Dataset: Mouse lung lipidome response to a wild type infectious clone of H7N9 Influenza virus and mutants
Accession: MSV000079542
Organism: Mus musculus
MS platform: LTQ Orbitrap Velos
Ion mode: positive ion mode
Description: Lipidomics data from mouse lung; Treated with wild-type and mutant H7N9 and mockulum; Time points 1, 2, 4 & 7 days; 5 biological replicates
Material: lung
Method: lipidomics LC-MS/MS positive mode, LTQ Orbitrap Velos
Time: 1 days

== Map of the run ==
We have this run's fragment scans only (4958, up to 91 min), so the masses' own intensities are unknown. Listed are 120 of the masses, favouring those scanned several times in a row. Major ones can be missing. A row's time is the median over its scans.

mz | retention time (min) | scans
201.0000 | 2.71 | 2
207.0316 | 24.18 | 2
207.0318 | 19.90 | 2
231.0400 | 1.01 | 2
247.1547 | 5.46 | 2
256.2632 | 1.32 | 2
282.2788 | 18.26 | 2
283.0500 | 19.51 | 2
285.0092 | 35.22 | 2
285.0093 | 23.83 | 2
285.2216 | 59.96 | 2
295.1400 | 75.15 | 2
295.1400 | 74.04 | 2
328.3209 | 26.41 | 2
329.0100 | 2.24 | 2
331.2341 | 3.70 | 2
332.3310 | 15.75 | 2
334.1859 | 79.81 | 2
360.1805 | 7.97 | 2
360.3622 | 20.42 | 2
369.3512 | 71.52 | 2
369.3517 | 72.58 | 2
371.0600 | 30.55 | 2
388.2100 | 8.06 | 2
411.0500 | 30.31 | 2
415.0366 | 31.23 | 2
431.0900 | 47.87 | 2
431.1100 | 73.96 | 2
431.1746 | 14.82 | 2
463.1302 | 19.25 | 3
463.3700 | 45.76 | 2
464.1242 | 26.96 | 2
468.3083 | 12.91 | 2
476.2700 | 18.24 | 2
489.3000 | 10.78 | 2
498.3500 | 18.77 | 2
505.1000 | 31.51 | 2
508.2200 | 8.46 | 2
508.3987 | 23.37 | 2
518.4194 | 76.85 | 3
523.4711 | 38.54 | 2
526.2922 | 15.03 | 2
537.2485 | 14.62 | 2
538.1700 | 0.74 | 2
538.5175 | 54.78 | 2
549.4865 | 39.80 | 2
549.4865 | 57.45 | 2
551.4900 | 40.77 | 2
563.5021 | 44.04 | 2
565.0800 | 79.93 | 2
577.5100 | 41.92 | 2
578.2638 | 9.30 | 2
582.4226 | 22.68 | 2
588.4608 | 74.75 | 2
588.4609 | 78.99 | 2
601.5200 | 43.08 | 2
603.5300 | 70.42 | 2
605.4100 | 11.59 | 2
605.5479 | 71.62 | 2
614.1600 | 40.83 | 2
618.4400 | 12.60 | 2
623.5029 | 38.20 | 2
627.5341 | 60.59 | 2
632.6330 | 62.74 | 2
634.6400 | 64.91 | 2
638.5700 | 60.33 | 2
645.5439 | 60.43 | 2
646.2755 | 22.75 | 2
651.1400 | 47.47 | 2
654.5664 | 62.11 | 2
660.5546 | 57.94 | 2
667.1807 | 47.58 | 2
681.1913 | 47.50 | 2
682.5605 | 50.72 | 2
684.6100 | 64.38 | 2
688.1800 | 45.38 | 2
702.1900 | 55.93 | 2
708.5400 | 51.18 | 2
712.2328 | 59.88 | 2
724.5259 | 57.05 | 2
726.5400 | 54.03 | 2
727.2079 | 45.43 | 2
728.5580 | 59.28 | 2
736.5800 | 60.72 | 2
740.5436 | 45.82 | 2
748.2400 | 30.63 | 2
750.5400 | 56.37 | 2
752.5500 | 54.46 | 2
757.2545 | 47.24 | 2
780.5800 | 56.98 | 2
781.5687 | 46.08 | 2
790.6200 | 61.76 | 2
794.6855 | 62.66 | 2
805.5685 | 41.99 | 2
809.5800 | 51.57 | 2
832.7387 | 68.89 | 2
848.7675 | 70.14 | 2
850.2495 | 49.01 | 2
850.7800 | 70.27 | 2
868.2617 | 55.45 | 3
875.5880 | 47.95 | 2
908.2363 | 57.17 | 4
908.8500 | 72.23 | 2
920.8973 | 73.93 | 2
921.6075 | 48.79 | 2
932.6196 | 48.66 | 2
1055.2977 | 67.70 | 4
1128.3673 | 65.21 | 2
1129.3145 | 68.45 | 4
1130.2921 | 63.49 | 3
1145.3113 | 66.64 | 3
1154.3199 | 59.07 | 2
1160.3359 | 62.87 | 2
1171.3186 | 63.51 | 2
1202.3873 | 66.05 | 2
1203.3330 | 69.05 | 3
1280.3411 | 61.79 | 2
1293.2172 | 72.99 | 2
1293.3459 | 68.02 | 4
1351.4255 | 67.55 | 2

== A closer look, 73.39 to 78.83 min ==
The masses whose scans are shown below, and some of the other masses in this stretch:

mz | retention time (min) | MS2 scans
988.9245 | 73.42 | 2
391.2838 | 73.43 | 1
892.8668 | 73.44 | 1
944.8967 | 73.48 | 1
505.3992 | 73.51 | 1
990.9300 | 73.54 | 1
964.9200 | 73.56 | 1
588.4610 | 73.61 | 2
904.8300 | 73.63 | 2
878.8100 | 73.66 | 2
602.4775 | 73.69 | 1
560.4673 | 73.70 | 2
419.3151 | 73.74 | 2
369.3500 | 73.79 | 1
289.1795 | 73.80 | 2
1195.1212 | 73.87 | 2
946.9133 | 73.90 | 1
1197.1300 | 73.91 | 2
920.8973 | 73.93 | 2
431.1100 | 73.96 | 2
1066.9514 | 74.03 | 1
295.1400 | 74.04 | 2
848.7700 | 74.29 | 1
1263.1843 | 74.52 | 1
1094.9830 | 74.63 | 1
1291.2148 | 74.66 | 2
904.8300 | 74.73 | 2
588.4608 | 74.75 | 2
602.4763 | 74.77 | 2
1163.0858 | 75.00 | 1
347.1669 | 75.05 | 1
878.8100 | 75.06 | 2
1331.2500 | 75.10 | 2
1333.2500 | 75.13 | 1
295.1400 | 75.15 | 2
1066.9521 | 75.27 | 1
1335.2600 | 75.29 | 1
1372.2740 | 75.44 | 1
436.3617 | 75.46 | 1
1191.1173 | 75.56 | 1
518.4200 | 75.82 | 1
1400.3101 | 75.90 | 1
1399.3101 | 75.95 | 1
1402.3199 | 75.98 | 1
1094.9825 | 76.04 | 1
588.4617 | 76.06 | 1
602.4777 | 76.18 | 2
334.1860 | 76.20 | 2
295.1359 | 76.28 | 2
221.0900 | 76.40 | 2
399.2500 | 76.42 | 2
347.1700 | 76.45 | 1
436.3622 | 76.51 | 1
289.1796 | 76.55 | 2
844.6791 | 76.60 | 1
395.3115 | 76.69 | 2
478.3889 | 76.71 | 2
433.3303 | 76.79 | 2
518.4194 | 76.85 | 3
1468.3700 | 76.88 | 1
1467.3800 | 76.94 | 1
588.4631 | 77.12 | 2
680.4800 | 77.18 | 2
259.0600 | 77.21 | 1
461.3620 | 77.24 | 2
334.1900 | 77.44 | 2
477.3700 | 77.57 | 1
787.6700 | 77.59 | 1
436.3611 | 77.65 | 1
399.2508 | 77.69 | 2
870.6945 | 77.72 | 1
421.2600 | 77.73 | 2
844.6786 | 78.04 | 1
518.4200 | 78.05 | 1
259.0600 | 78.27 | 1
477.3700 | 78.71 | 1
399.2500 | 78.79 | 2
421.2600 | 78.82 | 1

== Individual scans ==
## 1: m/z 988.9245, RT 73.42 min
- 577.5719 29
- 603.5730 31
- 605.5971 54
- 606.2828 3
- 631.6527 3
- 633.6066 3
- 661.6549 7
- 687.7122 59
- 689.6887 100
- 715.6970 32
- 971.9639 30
Ion formula probably C63H122NO6+.

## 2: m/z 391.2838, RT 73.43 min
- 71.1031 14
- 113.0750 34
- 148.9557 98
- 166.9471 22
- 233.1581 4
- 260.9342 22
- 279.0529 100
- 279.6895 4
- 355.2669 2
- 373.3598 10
Ion formula probably C24H39O4+. A better scan would help confirm this. Much of the strong signal is not assigned to this ion.

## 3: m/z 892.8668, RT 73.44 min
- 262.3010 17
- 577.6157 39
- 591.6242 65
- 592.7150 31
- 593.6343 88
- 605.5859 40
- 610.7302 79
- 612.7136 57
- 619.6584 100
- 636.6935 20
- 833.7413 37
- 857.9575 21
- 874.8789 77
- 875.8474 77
Ion formula probably C57H114NO5+.

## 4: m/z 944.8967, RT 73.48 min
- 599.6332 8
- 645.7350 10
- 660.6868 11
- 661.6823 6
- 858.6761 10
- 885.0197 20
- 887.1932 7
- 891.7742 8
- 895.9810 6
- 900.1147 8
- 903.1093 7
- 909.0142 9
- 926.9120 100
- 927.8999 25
Ion formula probably C61H118NO5+. A better scan would help confirm this.

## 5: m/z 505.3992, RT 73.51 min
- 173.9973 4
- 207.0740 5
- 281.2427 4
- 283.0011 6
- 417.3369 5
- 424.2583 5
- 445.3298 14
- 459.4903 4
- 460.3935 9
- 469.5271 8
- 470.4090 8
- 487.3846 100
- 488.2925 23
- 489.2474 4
Ion formula probably C30H53N2O4+.

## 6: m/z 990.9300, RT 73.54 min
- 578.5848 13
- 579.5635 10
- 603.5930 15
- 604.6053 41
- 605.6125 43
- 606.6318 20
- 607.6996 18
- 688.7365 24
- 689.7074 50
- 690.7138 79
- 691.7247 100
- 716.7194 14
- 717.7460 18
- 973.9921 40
Ion formula probably C63H122NO6+. The selected precursor is its M+2 isotope peak.

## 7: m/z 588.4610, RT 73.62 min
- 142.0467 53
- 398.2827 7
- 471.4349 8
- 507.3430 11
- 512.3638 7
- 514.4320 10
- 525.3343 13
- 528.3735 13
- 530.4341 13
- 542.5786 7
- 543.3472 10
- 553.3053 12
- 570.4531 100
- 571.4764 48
Ion formula probably C36H62NO5+.

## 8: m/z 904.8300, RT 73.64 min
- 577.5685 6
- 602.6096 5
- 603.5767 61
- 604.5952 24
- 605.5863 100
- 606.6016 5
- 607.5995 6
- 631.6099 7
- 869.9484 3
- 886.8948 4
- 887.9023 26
Ion formula probably C57H110NO6+.

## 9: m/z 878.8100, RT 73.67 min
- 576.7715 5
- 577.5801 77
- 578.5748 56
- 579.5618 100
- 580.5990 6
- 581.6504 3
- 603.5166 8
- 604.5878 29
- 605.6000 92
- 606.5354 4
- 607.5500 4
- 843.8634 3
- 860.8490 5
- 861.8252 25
Ion formula probably C55H106NO6+. The selected precursor is its M+2 isotope peak.

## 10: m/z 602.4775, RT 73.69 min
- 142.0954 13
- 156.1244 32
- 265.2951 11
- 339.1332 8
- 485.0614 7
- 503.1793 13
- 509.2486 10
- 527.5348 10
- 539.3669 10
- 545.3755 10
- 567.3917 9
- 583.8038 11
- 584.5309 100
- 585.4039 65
Ion formula probably C37H64NO5+. A better scan would help confirm this.

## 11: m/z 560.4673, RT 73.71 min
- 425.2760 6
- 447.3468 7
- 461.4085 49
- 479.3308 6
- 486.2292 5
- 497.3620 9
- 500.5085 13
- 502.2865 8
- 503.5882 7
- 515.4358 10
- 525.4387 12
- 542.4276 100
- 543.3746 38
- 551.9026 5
Ion formula C35H62NO4+; adduct and structure open. A better scan would help confirm this.

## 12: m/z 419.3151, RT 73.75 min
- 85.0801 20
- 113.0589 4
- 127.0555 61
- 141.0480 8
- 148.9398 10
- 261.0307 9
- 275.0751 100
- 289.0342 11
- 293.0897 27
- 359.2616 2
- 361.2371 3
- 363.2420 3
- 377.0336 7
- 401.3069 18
Ion formula probably C26H43O4+. Much of the strong signal is not assigned to this ion.

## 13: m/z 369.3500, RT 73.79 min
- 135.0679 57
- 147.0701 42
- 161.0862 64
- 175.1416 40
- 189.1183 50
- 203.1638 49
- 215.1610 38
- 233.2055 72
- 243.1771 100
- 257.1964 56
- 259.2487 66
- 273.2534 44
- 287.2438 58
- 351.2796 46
Ion formula probably C27H45+. A better scan would help confirm this. Much of the strong signal is not assigned to this ion.

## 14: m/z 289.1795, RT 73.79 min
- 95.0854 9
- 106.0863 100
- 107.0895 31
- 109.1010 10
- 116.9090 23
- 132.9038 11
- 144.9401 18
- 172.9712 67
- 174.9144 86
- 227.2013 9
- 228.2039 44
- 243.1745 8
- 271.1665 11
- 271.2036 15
Ion formula probably C18H25O3+. This spectrum alone may not be enough to confirm it. Much of the strong signal is not assigned to this ion.

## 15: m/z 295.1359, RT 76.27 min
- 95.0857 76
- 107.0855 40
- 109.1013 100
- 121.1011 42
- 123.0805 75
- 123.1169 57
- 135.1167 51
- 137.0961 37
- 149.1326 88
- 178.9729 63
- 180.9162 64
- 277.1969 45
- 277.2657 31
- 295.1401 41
Fragments with one fitting formula: 149.1326 C11H17+, 137.0961 C9H13O+, 135.1167 C10H15+, 123.1169 C9H15+, 123.0805 C8H11O+, 121.1011 C9H13+, 109.1013 C8H13+, 107.0855 C8H11+, 95.0857 C7H11+.

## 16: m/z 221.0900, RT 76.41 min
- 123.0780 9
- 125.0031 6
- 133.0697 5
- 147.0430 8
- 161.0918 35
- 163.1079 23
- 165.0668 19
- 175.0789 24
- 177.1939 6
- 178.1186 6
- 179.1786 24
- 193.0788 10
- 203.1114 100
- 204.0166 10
Not annotated.

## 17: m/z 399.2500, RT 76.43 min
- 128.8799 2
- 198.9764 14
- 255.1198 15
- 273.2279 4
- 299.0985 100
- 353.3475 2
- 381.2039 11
Ion formula C18H40O7P+; adduct and structure open. A better scan would help confirm this. Much of the strong signal is not assigned to this ion.

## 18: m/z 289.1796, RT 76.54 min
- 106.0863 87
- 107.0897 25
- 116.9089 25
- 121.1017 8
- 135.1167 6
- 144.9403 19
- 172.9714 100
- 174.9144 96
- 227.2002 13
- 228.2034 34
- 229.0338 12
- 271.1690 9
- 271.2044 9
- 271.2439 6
Ion formula probably C18H25O3+. A better scan would help confirm this. Much of the strong signal is not assigned to this ion.

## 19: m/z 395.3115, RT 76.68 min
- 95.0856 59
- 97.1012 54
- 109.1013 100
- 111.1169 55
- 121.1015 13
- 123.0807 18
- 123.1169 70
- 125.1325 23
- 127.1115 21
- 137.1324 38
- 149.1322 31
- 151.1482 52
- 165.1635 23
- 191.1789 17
Fragments with one fitting formula: 165.1635 C12H21+, 151.1482 C11H19+, 149.1322 C11H17+, 137.1324 C10H17+, 125.1325 C9H17+, 123.1169 C9H15+, 123.0807 C8H11O+, 121.1015 C9H13+, 111.1169 C8H15+, 109.1013 C8H13+, 97.1012 C7H13+, 95.0856 C7H11+.

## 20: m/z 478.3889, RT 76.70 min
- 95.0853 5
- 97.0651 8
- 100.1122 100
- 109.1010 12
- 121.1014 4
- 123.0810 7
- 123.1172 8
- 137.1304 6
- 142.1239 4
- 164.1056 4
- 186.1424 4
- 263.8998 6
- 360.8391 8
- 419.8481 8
Candidate ion formulas, none certain: C29H52NO4+, score 0.81. Top candidate: [M+H]+ of C29H51NO4. Assuming C29H52NO4+: fragment formulas: 123.1172 C9H15+, 123.0810 C8H11O+, 109.1010 C8H13+, 100.1122 C6H14N+, 97.0651 C6H9O+, 95.0853 C7H11+.

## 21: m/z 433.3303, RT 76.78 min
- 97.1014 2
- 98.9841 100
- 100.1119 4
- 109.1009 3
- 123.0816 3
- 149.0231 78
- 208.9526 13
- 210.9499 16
Ion formula probably C27H45O4+. Much of the strong signal is not assigned to this ion.

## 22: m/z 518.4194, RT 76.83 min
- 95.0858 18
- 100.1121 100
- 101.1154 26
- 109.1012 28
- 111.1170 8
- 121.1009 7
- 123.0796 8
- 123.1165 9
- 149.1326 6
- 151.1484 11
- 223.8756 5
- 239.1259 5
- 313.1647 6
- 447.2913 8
Ion formula probably C32H56NO4+. A better scan would help confirm this.
Annotated peaks: m/z 95.0858 C7H11+ | m/z 100.1121 C6H14N+ | m/z 109.1012 C8H13+ | m/z 111.1170 C8H15+ | m/z 121.1009 C9H13+ | m/z 123.0796 C8H11O+ | m/z 123.1165 C9H15+ | m/z 149.1326 C11H17+ | m/z 151.1484 C11H19+

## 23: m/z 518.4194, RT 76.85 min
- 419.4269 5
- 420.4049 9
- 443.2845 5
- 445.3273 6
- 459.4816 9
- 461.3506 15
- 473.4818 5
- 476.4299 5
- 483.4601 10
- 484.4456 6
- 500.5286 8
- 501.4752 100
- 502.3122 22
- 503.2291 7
Ion formula probably C32H56NO4+. Much of the strong signal is not assigned to this ion.

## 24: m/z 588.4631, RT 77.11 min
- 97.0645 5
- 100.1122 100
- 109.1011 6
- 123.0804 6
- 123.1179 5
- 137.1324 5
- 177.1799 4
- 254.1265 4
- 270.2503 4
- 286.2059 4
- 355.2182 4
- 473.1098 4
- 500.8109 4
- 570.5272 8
Ion formula probably C36H62NO5+. A better scan would help confirm this.
Annotated peaks: m/z 97.0645 C6H9O+ | m/z 100.1122 C6H14N+ | m/z 109.1011 C8H13+ | m/z 123.0804 C8H11O+ | m/z 137.1324 C10H17+

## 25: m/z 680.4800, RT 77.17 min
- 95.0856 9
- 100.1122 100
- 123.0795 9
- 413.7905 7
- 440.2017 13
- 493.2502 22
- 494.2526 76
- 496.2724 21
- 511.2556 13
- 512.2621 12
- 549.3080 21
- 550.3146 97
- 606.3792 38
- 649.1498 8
Fragments with one fitting formula: 100.1122 C6H14N+, 95.0856 C7H11+.

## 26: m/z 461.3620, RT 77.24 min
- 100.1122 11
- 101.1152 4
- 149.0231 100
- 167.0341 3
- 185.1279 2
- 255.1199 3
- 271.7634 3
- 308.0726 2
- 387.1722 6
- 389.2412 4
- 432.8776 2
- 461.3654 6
C29H49O4+; most likely C29H48O4 as [M+H]+. No structure assigned. Likely class: Benzene and substituted derivatives.
Annotated peaks: m/z 149.0231 C8H5O3+ | m/z 461.3654 precursor
Structure candidates for C29H48O4 [M+H]+, most likely first: 1-O-decyl 2-O-undecyl benzene-1,2-dicarboxylate, CCCCCCCCCCCOC(=O)c1ccccc1C(=O)OCCCCCCCCCC, p=0.16 | 2-henicosoxycarbonylbenzoic acid, CCCCCCCCCCCCCCCCCCCCCOC(=O)c1ccccc1C(=O)O, p=0.10 | 2-O-heptan-2-yl 1-O-tetradecyl benzene-1,2-dicarboxylate, CCCCCCCCCCCCCCOC(=O)c1ccccc1C(=O)OC(C)CCCCC, p=0.03 | not listed, p=0.71

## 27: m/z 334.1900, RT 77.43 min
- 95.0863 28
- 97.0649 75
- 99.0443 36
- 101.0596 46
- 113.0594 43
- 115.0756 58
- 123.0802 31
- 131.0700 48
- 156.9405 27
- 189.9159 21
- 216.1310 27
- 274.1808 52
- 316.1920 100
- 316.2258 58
Fragments with one fitting formula: 115.0756 C6H11O2+, 101.0596 C5H9O2+, 99.0443 C5H7O2+, 97.0649 C6H9O+.

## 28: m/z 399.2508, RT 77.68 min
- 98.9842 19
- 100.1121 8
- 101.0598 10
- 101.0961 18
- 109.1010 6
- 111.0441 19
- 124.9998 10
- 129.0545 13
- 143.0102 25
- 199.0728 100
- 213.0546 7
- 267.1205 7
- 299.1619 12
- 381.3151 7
[M+H]+ of C18H39O7P; probably Tri(butoxyethyl)phosphate, CCCCOCCOP(=O)(OCCOCCCC)OCCOCCCC or a near isomer. Likely class: Organic phosphoric acids and derivatives.
Annotated peaks: m/z 98.9842 H4O4P+ | m/z 101.0598 C5H9O2+ | m/z 101.0961 C6H13O+ | m/z 109.1010 C8H13+ | m/z 111.0441 C6H7O2+ | m/z 124.9998 C2H6O4P+ | m/z 129.0545 C6H9O3+ | m/z 143.0102 C2H8O5P+ | m/z 199.0728 C6H16O5P+ | m/z 299.1619 C12H28O6P+
Structure candidates for C18H39O7P [M+H]+, most likely first: Tri(butoxyethyl)phosphate, CCCCOCCOP(=O)(OCCOCCCC)OCCOCCCC, p=0.40 | not listed, p=0.60

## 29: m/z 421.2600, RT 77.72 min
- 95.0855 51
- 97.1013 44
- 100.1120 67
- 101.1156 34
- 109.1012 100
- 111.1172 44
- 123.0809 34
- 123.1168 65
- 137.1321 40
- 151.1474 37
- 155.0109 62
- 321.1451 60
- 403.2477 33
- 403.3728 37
Fragments with one fitting formula: 151.1474 C11H19+, 137.1321 C10H17+, 123.1168 C9H15+, 123.0809 C8H11O+, 111.1172 C8H15+, 109.1012 C8H13+, 100.1120 C6H14N+, 97.1013 C7H13+, 95.0855 C7H11+.

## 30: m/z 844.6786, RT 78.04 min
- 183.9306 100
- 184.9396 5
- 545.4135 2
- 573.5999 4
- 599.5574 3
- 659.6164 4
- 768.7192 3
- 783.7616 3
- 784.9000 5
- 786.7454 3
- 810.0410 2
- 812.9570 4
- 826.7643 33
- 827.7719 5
Ion formula probably C48H95NO8P+. A better scan would help confirm this. Much of the strong signal is not assigned to this ion.

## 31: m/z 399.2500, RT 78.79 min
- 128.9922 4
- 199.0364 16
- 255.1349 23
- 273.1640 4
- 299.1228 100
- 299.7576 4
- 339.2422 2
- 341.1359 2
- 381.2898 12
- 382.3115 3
Ion formula C18H40O7P+; adduct and structure open. A better scan would help confirm this.

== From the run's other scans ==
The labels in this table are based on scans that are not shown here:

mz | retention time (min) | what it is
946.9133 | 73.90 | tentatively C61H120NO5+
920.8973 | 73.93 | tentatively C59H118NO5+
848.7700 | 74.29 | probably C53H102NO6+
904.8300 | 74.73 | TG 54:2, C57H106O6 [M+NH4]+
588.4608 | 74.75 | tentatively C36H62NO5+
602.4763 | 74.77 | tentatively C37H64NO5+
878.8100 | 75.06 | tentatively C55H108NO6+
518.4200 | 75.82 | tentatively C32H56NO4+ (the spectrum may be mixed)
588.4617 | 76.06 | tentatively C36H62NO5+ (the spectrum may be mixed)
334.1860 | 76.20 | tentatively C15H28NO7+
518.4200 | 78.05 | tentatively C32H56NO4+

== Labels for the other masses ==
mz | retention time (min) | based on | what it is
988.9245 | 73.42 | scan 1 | tentatively C63H122NO6+
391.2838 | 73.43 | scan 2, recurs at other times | tentatively C24H39O4+ (the spectrum may be mixed) (perhaps background, or a peak's tail)
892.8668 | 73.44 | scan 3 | tentatively C57H114NO5+
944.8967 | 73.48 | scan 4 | tentatively C61H118NO5+
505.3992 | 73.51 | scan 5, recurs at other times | tentatively C30H53N2O4+ (perhaps background, or a peak's tail)
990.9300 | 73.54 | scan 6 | perhaps an isotope peak of C63H122NO6+
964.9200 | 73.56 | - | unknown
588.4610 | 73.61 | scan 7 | tentatively C36H62NO5+
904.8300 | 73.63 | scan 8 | tentatively C57H110NO6+
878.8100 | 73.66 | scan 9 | perhaps an isotope peak of C55H106NO6+
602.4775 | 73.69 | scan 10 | tentatively C37H64NO5+
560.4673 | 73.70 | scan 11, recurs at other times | probably C35H62NO4+ (perhaps background, or a peak's tail)
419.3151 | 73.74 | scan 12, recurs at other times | tentatively C26H43O4+ (the spectrum may be mixed) (perhaps background, or a peak's tail)
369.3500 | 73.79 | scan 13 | tentatively C27H45+ (the spectrum may be mixed)
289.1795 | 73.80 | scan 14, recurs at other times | tentatively C18H25O3+ (the spectrum may be mixed) (perhaps background, or a peak's tail)
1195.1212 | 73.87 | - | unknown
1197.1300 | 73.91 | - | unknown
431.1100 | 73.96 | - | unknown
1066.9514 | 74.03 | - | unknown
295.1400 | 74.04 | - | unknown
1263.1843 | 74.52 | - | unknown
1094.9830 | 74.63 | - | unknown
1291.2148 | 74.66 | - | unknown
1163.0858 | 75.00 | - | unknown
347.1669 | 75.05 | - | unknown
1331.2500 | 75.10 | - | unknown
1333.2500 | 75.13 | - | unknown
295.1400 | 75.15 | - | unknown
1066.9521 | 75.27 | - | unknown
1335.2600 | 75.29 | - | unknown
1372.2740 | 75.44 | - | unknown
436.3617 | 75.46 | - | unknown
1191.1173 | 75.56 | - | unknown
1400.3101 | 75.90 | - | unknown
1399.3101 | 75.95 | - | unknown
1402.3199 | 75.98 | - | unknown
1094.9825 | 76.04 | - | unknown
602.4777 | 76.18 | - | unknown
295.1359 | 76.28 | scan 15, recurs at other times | unknown (perhaps background, or a peak's tail)
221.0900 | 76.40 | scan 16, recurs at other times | unknown (perhaps background, or a peak's tail)
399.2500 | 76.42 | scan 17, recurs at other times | probably C18H40O7P+ (the spectrum may be mixed) (perhaps background, or a peak's tail)
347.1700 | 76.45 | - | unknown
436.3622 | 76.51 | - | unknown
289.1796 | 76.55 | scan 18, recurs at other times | tentatively C18H25O3+ (the spectrum may be mixed) (perhaps background, or a peak's tail)
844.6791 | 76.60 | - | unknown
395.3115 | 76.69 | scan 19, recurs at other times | unknown (perhaps background, or a peak's tail)
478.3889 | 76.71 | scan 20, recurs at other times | unknown (perhaps background, or a peak's tail)
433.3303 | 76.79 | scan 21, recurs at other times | tentatively C27H45O4+ (the spectrum may be mixed) (perhaps background, or a peak's tail)
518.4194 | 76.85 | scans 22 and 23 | tentatively C32H56NO4+
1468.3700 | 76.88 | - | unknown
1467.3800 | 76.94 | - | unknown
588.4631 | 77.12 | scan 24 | tentatively C36H62NO5+
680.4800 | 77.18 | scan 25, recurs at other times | unknown (perhaps background, or a peak's tail)
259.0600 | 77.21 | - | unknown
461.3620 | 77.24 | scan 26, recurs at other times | probably C29H48O4 [M+H]+ (perhaps background, or a peak's tail)
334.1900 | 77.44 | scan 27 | unknown
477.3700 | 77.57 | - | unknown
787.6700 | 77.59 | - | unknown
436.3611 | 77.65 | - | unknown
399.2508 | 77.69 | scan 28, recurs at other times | likely Tri(butoxyethyl)phosphate or an isomer, C18H39O7P [M+H]+, usually a lab contaminant (perhaps background, or a peak's tail)
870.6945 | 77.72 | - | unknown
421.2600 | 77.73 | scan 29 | unknown
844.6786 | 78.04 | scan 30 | tentatively C48H95NO8P+ (the spectrum may be mixed)
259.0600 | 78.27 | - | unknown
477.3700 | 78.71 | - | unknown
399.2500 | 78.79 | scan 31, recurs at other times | probably C18H40O7P+ (perhaps background, or a peak's tail)
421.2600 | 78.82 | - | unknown